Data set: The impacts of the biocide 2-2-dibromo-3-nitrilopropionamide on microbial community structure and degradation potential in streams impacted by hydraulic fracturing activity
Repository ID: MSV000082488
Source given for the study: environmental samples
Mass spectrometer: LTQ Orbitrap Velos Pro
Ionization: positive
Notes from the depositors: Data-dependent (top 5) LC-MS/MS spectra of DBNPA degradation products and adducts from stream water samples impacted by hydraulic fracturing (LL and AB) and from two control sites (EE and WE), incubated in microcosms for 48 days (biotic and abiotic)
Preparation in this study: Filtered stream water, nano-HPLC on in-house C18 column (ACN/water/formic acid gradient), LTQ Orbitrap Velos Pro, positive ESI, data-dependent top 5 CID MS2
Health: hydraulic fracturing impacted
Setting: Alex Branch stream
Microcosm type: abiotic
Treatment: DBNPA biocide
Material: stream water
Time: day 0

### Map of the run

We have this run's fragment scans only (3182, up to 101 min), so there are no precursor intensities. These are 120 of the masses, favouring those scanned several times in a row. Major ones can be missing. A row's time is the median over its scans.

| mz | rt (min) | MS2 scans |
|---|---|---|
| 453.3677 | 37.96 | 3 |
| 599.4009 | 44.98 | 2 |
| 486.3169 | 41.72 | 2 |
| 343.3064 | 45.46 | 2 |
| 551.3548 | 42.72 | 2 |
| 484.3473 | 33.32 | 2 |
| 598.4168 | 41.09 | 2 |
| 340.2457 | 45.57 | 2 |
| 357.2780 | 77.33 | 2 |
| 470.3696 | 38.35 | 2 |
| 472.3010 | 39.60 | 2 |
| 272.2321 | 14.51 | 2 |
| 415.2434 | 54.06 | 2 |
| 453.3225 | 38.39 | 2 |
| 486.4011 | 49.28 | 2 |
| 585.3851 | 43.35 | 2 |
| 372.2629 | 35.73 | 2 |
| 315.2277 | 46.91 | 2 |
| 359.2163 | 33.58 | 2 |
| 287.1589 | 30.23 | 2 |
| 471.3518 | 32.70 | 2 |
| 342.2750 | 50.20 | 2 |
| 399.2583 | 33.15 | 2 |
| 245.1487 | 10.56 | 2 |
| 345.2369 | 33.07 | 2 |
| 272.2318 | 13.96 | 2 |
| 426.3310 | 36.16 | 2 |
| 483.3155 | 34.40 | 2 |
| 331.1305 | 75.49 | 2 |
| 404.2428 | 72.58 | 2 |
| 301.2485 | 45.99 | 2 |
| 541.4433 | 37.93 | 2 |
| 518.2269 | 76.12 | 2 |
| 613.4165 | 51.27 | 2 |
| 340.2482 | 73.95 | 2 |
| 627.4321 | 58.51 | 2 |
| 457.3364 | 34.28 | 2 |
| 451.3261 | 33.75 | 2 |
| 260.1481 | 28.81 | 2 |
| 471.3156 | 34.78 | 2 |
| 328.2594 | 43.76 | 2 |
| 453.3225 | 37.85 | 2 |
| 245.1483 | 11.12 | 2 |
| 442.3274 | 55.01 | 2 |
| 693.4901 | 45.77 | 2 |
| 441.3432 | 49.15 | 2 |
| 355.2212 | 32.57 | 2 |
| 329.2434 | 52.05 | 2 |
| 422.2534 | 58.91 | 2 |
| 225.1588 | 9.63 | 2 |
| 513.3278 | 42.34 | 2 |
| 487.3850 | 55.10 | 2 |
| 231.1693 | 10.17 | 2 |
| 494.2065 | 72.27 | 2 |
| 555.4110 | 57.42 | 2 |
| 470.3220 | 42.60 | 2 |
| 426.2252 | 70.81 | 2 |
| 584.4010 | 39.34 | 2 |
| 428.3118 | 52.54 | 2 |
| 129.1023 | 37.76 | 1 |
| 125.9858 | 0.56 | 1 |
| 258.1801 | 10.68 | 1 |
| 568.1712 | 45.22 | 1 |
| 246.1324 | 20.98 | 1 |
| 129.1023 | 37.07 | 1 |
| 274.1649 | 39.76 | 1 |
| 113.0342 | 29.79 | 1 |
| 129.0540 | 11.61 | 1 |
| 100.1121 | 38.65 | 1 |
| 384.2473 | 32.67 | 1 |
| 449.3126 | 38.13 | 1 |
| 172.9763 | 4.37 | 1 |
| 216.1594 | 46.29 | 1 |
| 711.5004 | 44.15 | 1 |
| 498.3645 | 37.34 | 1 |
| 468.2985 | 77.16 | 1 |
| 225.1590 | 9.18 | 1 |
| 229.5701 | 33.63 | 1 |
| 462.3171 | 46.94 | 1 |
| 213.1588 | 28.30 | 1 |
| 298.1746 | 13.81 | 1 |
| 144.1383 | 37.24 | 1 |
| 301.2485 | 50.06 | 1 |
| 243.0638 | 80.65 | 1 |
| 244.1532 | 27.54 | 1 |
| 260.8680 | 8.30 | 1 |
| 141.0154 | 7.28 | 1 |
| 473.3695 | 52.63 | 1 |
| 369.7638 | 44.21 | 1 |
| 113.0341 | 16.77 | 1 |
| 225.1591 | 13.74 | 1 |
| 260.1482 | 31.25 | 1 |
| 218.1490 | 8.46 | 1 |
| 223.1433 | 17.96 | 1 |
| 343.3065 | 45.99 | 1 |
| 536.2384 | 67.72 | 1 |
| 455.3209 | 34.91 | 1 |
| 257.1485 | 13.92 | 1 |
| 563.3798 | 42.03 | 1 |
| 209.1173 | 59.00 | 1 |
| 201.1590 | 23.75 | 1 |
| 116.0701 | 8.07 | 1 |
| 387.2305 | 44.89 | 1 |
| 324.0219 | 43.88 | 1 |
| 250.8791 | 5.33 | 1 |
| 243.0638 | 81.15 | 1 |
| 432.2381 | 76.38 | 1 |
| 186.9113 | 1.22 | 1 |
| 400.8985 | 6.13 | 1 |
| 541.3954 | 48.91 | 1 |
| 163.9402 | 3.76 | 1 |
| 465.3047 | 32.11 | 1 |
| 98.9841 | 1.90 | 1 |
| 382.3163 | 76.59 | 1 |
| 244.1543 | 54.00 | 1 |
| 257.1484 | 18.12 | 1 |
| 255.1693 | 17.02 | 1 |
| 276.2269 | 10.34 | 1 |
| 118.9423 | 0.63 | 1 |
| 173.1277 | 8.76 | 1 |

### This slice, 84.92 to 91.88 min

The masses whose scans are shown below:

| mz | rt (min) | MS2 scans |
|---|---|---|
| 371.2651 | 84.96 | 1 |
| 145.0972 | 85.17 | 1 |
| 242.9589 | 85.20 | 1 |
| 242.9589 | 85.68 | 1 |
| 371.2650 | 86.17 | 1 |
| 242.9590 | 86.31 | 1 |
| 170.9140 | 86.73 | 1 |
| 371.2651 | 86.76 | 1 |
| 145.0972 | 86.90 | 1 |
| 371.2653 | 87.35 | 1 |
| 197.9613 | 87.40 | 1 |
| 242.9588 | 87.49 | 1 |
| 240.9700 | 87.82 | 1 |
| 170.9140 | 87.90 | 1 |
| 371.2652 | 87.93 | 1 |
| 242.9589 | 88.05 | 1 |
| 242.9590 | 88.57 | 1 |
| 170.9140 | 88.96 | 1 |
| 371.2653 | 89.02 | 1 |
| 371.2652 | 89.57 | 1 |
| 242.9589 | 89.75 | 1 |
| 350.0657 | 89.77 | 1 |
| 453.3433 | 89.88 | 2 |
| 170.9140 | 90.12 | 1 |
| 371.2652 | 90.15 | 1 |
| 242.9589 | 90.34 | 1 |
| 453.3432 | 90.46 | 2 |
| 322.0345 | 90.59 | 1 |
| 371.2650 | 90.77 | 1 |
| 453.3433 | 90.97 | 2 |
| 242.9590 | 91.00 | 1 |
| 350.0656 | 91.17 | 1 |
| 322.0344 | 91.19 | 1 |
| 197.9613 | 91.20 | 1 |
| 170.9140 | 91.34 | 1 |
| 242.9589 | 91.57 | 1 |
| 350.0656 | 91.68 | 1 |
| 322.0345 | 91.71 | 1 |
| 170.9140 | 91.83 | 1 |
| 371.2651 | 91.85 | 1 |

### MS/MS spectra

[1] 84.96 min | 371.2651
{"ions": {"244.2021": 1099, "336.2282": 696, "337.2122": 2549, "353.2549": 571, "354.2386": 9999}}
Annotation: Neutral losses: NH3 to 354.2386. [M+H]+ of C18H34N4O4; a weak lead is N'-[6-[(6-amino-6-oxohexanoyl)amino]hexyl]hexanediamide, NC(=O)CCCCC(=O)NCCCCCCNC(=O)CCCCC(N)=O or something close to it. Confidence 0.50.
Structure candidates for C18H34N4O4 [M+H]+, most likely first: N'-[6-[(6-amino-6-oxohexanoyl)amino]hexyl]hexanediamide, NC(=O)CCCCC(=O)NCCCCCCNC(=O)CCCCC(N)=O (0.39) | none of these (0.61)

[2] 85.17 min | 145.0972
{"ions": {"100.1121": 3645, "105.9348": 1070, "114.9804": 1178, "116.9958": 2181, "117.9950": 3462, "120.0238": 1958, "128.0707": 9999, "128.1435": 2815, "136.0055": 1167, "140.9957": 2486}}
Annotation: Neutral losses: NH3 to 128.0707. Ion C6H13N2O2+, likely [M+H]+ of C6H12N2O2; structure open. Much of the strong signal is not assigned to this ion.

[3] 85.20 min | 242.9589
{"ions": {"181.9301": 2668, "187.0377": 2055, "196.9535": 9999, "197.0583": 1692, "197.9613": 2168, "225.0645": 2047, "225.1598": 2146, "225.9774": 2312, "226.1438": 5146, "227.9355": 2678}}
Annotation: Likely metal adduct ion. Confidence 0.60.

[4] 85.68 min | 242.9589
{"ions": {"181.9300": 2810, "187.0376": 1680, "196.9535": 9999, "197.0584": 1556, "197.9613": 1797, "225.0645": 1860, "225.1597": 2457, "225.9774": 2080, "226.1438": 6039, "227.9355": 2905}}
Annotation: Likely metal adduct ion. Confidence 0.60.

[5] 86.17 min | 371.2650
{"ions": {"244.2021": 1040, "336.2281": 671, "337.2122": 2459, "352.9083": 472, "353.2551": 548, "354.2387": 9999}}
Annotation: Neutral losses: NH3 to 354.2387. [M+H]+ of C18H34N4O4; a weak lead is N'-[6-[(6-amino-6-oxohexanoyl)amino]hexyl]hexanediamide, NC(=O)CCCCC(=O)NCCCCCCNC(=O)CCCCC(N)=O or something close to it. Confidence 0.50.
Structure candidates for C18H34N4O4 [M+H]+, most likely first: N'-[6-[(6-amino-6-oxohexanoyl)amino]hexyl]hexanediamide, NC(=O)CCCCC(=O)NCCCCCCNC(=O)CCCCC(N)=O (0.39) | none of these (0.61)

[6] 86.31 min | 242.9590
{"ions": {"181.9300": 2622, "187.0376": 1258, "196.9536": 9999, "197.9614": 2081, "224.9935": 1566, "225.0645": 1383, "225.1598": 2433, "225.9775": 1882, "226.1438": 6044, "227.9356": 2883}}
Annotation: Likely metal adduct ion. Confidence 0.60.

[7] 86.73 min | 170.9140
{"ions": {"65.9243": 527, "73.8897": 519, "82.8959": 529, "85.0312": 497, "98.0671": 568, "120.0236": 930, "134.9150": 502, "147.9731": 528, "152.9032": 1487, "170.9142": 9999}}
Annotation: Neutral losses: H2O to 152.9032. Tentative composition C2H3Cl3NaO+.

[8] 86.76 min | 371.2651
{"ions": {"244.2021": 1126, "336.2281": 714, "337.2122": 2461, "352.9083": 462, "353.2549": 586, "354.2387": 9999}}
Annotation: Neutral losses: NH3 to 354.2387. [M+H]+ of C18H34N4O4; a weak lead is N'-[6-[(6-amino-6-oxohexanoyl)amino]hexyl]hexanediamide, NC(=O)CCCCC(=O)NCCCCCCNC(=O)CCCCC(N)=O or something close to it. Confidence 0.50.
Structure candidates for C18H34N4O4 [M+H]+, most likely first: N'-[6-[(6-amino-6-oxohexanoyl)amino]hexyl]hexanediamide, NC(=O)CCCCC(=O)NCCCCCCNC(=O)CCCCC(N)=O (0.39) | none of these (0.61)

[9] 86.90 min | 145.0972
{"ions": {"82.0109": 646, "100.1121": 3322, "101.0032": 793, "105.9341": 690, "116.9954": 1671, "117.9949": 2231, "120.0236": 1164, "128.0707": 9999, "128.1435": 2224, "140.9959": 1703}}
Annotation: Neutral losses: NH3 to 128.0707. Ion C6H13N2O2+, likely [M+H]+ of C6H12N2O2; structure open. Much of the strong signal is not assigned to this ion.

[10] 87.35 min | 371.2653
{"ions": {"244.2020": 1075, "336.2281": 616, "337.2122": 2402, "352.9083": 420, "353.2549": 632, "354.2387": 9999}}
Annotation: Neutral losses: NH3 to 354.2387. [M+H]+ of C18H34N4O4; a weak lead is N'-[6-[(6-amino-6-oxohexanoyl)amino]hexyl]hexanediamide, NC(=O)CCCCC(=O)NCCCCCCNC(=O)CCCCC(N)=O or something close to it. Confidence 0.50.
Structure candidates for C18H34N4O4 [M+H]+, most likely first: N'-[6-[(6-amino-6-oxohexanoyl)amino]hexyl]hexanediamide, NC(=O)CCCCC(=O)NCCCCCCNC(=O)CCCCC(N)=O (0.39) | none of these (0.61)

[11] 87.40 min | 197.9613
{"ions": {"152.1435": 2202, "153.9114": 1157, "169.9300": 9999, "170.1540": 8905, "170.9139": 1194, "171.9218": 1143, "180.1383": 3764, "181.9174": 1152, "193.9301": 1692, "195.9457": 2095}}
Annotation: Neutral losses: C2H4 to 169.9300. No formula scored well. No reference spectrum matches.

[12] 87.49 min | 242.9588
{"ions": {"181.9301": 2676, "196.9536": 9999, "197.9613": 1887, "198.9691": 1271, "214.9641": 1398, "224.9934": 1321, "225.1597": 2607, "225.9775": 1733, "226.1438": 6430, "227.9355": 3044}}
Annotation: Likely metal adduct ion. Confidence 0.60.

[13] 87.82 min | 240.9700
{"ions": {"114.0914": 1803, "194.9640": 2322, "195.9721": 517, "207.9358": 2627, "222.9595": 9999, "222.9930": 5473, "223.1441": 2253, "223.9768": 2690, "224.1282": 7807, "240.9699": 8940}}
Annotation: Neutral losses: H2O to 222.9595, CH2O2 to 194.9640. No formula scored well. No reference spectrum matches.

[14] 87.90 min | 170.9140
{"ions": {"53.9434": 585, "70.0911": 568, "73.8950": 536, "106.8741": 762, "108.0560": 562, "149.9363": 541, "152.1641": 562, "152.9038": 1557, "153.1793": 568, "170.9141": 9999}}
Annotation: Neutral losses: H2O to 152.9038. Tentative composition C2H3Cl3NaO+.

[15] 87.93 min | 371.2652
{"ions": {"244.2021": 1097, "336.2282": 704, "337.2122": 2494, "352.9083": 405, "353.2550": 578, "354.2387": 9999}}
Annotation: Neutral losses: NH3 to 354.2387. [M+H]+ of C18H34N4O4; a weak lead is N'-[6-[(6-amino-6-oxohexanoyl)amino]hexyl]hexanediamide, NC(=O)CCCCC(=O)NCCCCCCNC(=O)CCCCC(N)=O or something close to it. Confidence 0.50.
Structure candidates for C18H34N4O4 [M+H]+, most likely first: N'-[6-[(6-amino-6-oxohexanoyl)amino]hexyl]hexanediamide, NC(=O)CCCCC(=O)NCCCCCCNC(=O)CCCCC(N)=O (0.39) | none of these (0.61)

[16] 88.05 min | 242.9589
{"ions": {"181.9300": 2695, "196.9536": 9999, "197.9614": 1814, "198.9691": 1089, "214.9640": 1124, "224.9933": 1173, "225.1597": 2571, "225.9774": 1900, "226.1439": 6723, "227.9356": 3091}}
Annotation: Likely metal adduct ion. Confidence 0.60.

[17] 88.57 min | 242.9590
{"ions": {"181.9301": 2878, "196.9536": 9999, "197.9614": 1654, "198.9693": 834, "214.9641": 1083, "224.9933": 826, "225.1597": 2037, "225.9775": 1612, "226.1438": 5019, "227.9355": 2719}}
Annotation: Likely metal adduct ion. Confidence 0.60.

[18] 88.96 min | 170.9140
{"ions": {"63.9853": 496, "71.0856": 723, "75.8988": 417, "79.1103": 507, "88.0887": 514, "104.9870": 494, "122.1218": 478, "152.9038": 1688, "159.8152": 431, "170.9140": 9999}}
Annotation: Neutral losses: H2O to 152.9038. Tentative composition C2H3Cl3NaO+.

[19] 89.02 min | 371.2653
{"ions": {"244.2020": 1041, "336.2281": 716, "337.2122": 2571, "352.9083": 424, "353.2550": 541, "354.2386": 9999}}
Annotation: Neutral losses: NH3 to 354.2386. [M+H]+ of C18H34N4O4; a weak lead is N'-[6-[(6-amino-6-oxohexanoyl)amino]hexyl]hexanediamide, NC(=O)CCCCC(=O)NCCCCCCNC(=O)CCCCC(N)=O or something close to it. Confidence 0.50.
Structure candidates for C18H34N4O4 [M+H]+, most likely first: N'-[6-[(6-amino-6-oxohexanoyl)amino]hexyl]hexanediamide, NC(=O)CCCCC(=O)NCCCCCCNC(=O)CCCCC(N)=O (0.39) | none of these (0.61)

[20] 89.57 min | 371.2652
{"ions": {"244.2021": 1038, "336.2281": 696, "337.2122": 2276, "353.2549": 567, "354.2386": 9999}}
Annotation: Neutral losses: NH3 to 354.2386. [M+H]+ of C18H34N4O4; a weak lead is N'-[6-[(6-amino-6-oxohexanoyl)amino]hexyl]hexanediamide, NC(=O)CCCCC(=O)NCCCCCCNC(=O)CCCCC(N)=O or something close to it. Confidence 0.50.
Structure candidates for C18H34N4O4 [M+H]+, most likely first: N'-[6-[(6-amino-6-oxohexanoyl)amino]hexyl]hexanediamide, NC(=O)CCCCC(=O)NCCCCCCNC(=O)CCCCC(N)=O (0.39) | none of these (0.61)

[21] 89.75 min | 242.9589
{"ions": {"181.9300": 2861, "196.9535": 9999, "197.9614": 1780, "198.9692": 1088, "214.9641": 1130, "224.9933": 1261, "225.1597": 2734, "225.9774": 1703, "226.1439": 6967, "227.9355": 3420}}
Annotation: Likely metal adduct ion. Confidence 0.60.

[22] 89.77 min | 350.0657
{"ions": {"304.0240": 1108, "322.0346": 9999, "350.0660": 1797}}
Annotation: Neutral losses: C2H4 to 322.0346, C2H6O to 304.0240. Ranked ion formulas (unconfirmed): C19H12NO6+ 0.45. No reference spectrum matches.

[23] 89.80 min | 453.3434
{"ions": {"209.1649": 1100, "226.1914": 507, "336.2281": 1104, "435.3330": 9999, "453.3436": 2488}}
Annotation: Neutral losses: H2O to 435.3330. [M+H]+ of C24H44N4O4; best candidate, uncertain: O=C1CCCCC(=O)NCCCCCCNC(=O)CCCCC(=O)NCCCCCCN1. Confidence 0.64. Class: Lactams.
Structure candidates for C24H44N4O4 [M+H]+, most likely first: O=C1CCCCC(=O)NCCCCCCNC(=O)CCCCC(=O)NCCCCCCN1 (0.64) | O=C1CCCCCNC(=O)CCCCCNC(=O)CCCCCNC(=O)CCCCCN1 (0.08) | none of these (0.28)

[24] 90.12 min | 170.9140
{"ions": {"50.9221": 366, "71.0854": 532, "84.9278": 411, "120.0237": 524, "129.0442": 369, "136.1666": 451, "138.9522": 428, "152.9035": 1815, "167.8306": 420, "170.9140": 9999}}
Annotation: Neutral losses: H2O to 152.9035. Tentative composition C2H3Cl3NaO+.

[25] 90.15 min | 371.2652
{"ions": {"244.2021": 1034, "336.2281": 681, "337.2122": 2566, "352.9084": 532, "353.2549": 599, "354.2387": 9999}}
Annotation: Neutral losses: NH3 to 354.2387. [M+H]+ of C18H34N4O4; a weak lead is N'-[6-[(6-amino-6-oxohexanoyl)amino]hexyl]hexanediamide, NC(=O)CCCCC(=O)NCCCCCCNC(=O)CCCCC(N)=O or something close to it. Confidence 0.50.
Structure candidates for C18H34N4O4 [M+H]+, most likely first: N'-[6-[(6-amino-6-oxohexanoyl)amino]hexyl]hexanediamide, NC(=O)CCCCC(=O)NCCCCCCNC(=O)CCCCC(N)=O (0.39) | none of these (0.61)

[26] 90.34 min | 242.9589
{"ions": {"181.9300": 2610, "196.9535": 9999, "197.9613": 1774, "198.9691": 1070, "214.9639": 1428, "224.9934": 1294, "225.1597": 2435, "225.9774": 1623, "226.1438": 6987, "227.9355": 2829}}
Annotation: Likely metal adduct ion. Confidence 0.60.

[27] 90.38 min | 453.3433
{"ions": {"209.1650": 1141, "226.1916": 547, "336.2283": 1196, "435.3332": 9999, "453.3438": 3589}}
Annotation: Neutral losses: H2O to 435.3332. [M+H]+ of C24H44N4O4; best candidate, uncertain: O=C1CCCCC(=O)NCCCCCCNC(=O)CCCCC(=O)NCCCCCCN1. Confidence 0.64. Class: Lactams.
Structure candidates for C24H44N4O4 [M+H]+, most likely first: O=C1CCCCC(=O)NCCCCCCNC(=O)CCCCC(=O)NCCCCCCN1 (0.64) | O=C1CCCCCNC(=O)CCCCCNC(=O)CCCCCNC(=O)CCCCCN1 (0.08) | none of these (0.28)

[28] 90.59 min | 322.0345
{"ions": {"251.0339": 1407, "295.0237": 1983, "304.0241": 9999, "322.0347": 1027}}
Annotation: Neutral losses: H2O to 304.0241, HCN to 295.0237. Ranked ion formulas (unconfirmed): C9H12N3O8S+ 0.24. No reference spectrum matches.

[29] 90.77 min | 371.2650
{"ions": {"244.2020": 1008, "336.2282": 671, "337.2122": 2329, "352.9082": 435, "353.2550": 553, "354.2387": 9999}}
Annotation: Neutral losses: NH3 to 354.2387. [M+H]+ of C18H34N4O4; a weak lead is N'-[6-[(6-amino-6-oxohexanoyl)amino]hexyl]hexanediamide, NC(=O)CCCCC(=O)NCCCCCCNC(=O)CCCCC(N)=O or something close to it. Confidence 0.50.
Structure candidates for C18H34N4O4 [M+H]+, most likely first: N'-[6-[(6-amino-6-oxohexanoyl)amino]hexyl]hexanediamide, NC(=O)CCCCC(=O)NCCCCCCNC(=O)CCCCC(N)=O (0.39) | none of these (0.61)

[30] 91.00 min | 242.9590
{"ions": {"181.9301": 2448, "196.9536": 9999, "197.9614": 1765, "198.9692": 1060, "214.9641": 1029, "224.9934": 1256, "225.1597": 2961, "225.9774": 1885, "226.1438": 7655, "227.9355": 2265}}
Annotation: Likely metal adduct ion. Confidence 0.60.

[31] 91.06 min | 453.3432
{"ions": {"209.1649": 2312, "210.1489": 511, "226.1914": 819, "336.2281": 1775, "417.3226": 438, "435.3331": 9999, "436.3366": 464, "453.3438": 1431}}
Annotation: Neutral losses: H2O to 435.3331. [M+H]+ of C24H44N4O4; best candidate, uncertain: O=C1CCCCC(=O)NCCCCCCNC(=O)CCCCC(=O)NCCCCCCN1. Confidence 0.65. Class: Lactams.
Structure candidates for C24H44N4O4 [M+H]+, most likely first: O=C1CCCCC(=O)NCCCCCCNC(=O)CCCCC(=O)NCCCCCCN1 (0.65) | O=C1CCCCCNC(=O)CCCCCNC(=O)CCCCCNC(=O)CCCCCN1 (0.08) | none of these (0.27)

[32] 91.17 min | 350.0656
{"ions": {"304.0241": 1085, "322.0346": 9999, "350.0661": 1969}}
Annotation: Neutral losses: C2H4 to 322.0346, C2H6O to 304.0241. Ranked ion formulas (unconfirmed): C19H12NO6+ 0.45. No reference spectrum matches.

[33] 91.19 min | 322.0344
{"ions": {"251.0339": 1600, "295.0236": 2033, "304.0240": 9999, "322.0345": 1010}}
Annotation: Neutral losses: H2O to 304.0240, HCN to 295.0236. Ranked ion formulas (unconfirmed): C9H12N3O8S+ 0.40. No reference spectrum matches.

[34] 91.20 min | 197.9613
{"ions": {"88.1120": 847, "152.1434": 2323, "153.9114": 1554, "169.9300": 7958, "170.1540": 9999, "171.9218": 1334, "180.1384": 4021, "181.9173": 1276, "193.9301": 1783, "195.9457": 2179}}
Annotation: Neutral losses: C2H4 to 169.9300. No formula scored well. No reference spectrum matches.

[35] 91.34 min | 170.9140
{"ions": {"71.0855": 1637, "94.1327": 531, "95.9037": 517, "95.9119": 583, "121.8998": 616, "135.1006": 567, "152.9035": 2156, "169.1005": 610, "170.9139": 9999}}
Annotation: Neutral losses: H2O to 152.9035. Tentative composition C2H3Cl3NaO+.

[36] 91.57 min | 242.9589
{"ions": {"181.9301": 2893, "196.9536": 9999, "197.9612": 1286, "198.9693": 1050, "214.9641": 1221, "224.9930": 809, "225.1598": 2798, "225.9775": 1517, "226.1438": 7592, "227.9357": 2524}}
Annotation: Likely metal adduct ion. Confidence 0.60.

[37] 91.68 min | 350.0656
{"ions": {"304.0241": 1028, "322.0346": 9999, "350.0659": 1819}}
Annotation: Neutral losses: C2H4 to 322.0346, C2H6O to 304.0241. Ranked ion formulas (unconfirmed): C19H12NO6+ 0.45. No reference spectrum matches.

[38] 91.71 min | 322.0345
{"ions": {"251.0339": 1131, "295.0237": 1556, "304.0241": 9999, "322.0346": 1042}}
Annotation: Neutral losses: H2O to 304.0241, HCN to 295.0237. Ranked ion formulas (unconfirmed): C9H12N3O8S+ 0.30; C12H13NNaO6S+ 0.11. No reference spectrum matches.

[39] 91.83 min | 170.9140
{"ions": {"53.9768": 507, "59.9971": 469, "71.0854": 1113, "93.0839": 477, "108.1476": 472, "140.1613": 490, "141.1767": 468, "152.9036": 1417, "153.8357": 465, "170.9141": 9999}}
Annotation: Neutral losses: H2O to 152.9036. Tentative composition C2H3Cl3NaO+.

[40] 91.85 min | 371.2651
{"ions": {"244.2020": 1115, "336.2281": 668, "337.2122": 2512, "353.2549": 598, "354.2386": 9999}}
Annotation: Neutral losses: NH3 to 354.2386. [M+H]+ of C18H34N4O4; a weak lead is N'-[6-[(6-amino-6-oxohexanoyl)amino]hexyl]hexanediamide, NC(=O)CCCCC(=O)NCCCCCCNC(=O)CCCCC(N)=O or something close to it. Confidence 0.50.
Structure candidates for C18H34N4O4 [M+H]+, most likely first: N'-[6-[(6-amino-6-oxohexanoyl)amino]hexyl]hexanediamide, NC(=O)CCCCC(=O)NCCCCCCNC(=O)CCCCC(N)=O (0.39) | none of these (0.61)

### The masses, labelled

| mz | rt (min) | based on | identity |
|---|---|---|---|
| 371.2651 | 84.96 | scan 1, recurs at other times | tentatively N'-[6-[(6-amino-6-oxohexanoyl)amino]hexyl]hexanediamide or an isomer, C18H34N4O4 [M+H]+, usually a lab contaminant (perhaps background, or a peak's tail) |
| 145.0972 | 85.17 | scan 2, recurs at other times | probably C6H12N2O2 [M+H]+ (the spectrum may be mixed) (perhaps background, or a peak's tail) |
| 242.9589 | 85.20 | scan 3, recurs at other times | probably a metal adduct ion (perhaps background, or a peak's tail) |
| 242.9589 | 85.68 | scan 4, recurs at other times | probably a metal adduct ion (perhaps background, or a peak's tail) |
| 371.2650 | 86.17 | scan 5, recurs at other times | tentatively N'-[6-[(6-amino-6-oxohexanoyl)amino]hexyl]hexanediamide or an isomer, C18H34N4O4 [M+H]+, usually a lab contaminant (perhaps background, or a peak's tail) |
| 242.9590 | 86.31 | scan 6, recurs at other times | probably a metal adduct ion (perhaps background, or a peak's tail) |
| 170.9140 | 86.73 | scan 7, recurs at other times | tentatively C2H3Cl3NaO+ (perhaps background, or a peak's tail) |
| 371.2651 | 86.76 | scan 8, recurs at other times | tentatively N'-[6-[(6-amino-6-oxohexanoyl)amino]hexyl]hexanediamide or an isomer, C18H34N4O4 [M+H]+, usually a lab contaminant (perhaps background, or a peak's tail) |
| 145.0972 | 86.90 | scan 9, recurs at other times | probably C6H12N2O2 [M+H]+ (the spectrum may be mixed) (perhaps background, or a peak's tail) |
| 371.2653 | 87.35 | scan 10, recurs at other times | tentatively N'-[6-[(6-amino-6-oxohexanoyl)amino]hexyl]hexanediamide or an isomer, C18H34N4O4 [M+H]+, usually a lab contaminant (perhaps background, or a peak's tail) |
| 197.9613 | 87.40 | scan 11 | no label |
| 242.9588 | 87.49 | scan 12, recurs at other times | probably a metal adduct ion (perhaps background, or a peak's tail) |
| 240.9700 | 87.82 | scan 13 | no label |
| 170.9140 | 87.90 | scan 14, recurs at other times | tentatively C2H3Cl3NaO+ (perhaps background, or a peak's tail) |
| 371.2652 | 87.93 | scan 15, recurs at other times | tentatively N'-[6-[(6-amino-6-oxohexanoyl)amino]hexyl]hexanediamide or an isomer, C18H34N4O4 [M+H]+, usually a lab contaminant (perhaps background, or a peak's tail) |
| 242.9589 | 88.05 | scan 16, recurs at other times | probably a metal adduct ion (perhaps background, or a peak's tail) |
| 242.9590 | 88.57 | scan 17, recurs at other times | probably a metal adduct ion (perhaps background, or a peak's tail) |
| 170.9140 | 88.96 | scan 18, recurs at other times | tentatively C2H3Cl3NaO+ (perhaps background, or a peak's tail) |
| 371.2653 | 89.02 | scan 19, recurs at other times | tentatively N'-[6-[(6-amino-6-oxohexanoyl)amino]hexyl]hexanediamide or an isomer, C18H34N4O4 [M+H]+, usually a lab contaminant (perhaps background, or a peak's tail) |
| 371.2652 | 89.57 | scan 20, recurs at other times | tentatively N'-[6-[(6-amino-6-oxohexanoyl)amino]hexyl]hexanediamide or an isomer, C18H34N4O4 [M+H]+, usually a lab contaminant (perhaps background, or a peak's tail) |
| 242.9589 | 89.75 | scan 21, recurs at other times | probably a metal adduct ion (perhaps background, or a peak's tail) |
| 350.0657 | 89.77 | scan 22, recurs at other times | no label (perhaps background, or a peak's tail) |
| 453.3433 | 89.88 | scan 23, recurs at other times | tentatively O=C1CCCCC(=O)NCCCCCCNC(=O)CCCCC(=O)NCCCCCCN1, C24H44N4O4 [M+H]+, usually a lab contaminant (perhaps background, or a peak's tail) |
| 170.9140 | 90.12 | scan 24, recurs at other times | tentatively C2H3Cl3NaO+ (perhaps background, or a peak's tail) |
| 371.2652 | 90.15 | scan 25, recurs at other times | tentatively N'-[6-[(6-amino-6-oxohexanoyl)amino]hexyl]hexanediamide or an isomer, C18H34N4O4 [M+H]+, usually a lab contaminant (perhaps background, or a peak's tail) |
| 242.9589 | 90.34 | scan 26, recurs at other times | probably a metal adduct ion (perhaps background, or a peak's tail) |
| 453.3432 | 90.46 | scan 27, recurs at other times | tentatively O=C1CCCCC(=O)NCCCCCCNC(=O)CCCCC(=O)NCCCCCCN1, C24H44N4O4 [M+H]+, usually a lab contaminant (perhaps background, or a peak's tail) |
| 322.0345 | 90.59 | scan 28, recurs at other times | no label (perhaps background, or a peak's tail) |
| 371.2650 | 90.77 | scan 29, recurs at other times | tentatively N'-[6-[(6-amino-6-oxohexanoyl)amino]hexyl]hexanediamide or an isomer, C18H34N4O4 [M+H]+, usually a lab contaminant (perhaps background, or a peak's tail) |
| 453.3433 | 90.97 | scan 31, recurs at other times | tentatively O=C1CCCCC(=O)NCCCCCCNC(=O)CCCCC(=O)NCCCCCCN1, C24H44N4O4 [M+H]+, usually a lab contaminant (perhaps background, or a peak's tail) |
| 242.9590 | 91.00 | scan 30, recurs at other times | probably a metal adduct ion (perhaps background, or a peak's tail) |
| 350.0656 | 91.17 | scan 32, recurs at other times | no label (perhaps background, or a peak's tail) |
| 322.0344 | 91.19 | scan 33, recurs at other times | no label (perhaps background, or a peak's tail) |
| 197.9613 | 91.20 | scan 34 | no label |
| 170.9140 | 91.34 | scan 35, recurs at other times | tentatively C2H3Cl3NaO+ (perhaps background, or a peak's tail) |
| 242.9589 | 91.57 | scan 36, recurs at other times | probably a metal adduct ion (perhaps background, or a peak's tail) |
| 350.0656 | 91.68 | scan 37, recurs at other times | no label (perhaps background, or a peak's tail) |
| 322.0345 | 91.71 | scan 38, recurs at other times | no label (perhaps background, or a peak's tail) |
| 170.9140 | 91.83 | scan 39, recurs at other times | tentatively C2H3Cl3NaO+ (perhaps background, or a peak's tail) |
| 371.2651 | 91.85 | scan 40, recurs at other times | tentatively N'-[6-[(6-amino-6-oxohexanoyl)amino]hexyl]hexanediamide or an isomer, C18H34N4O4 [M+H]+, usually a lab contaminant (perhaps background, or a peak's tail) |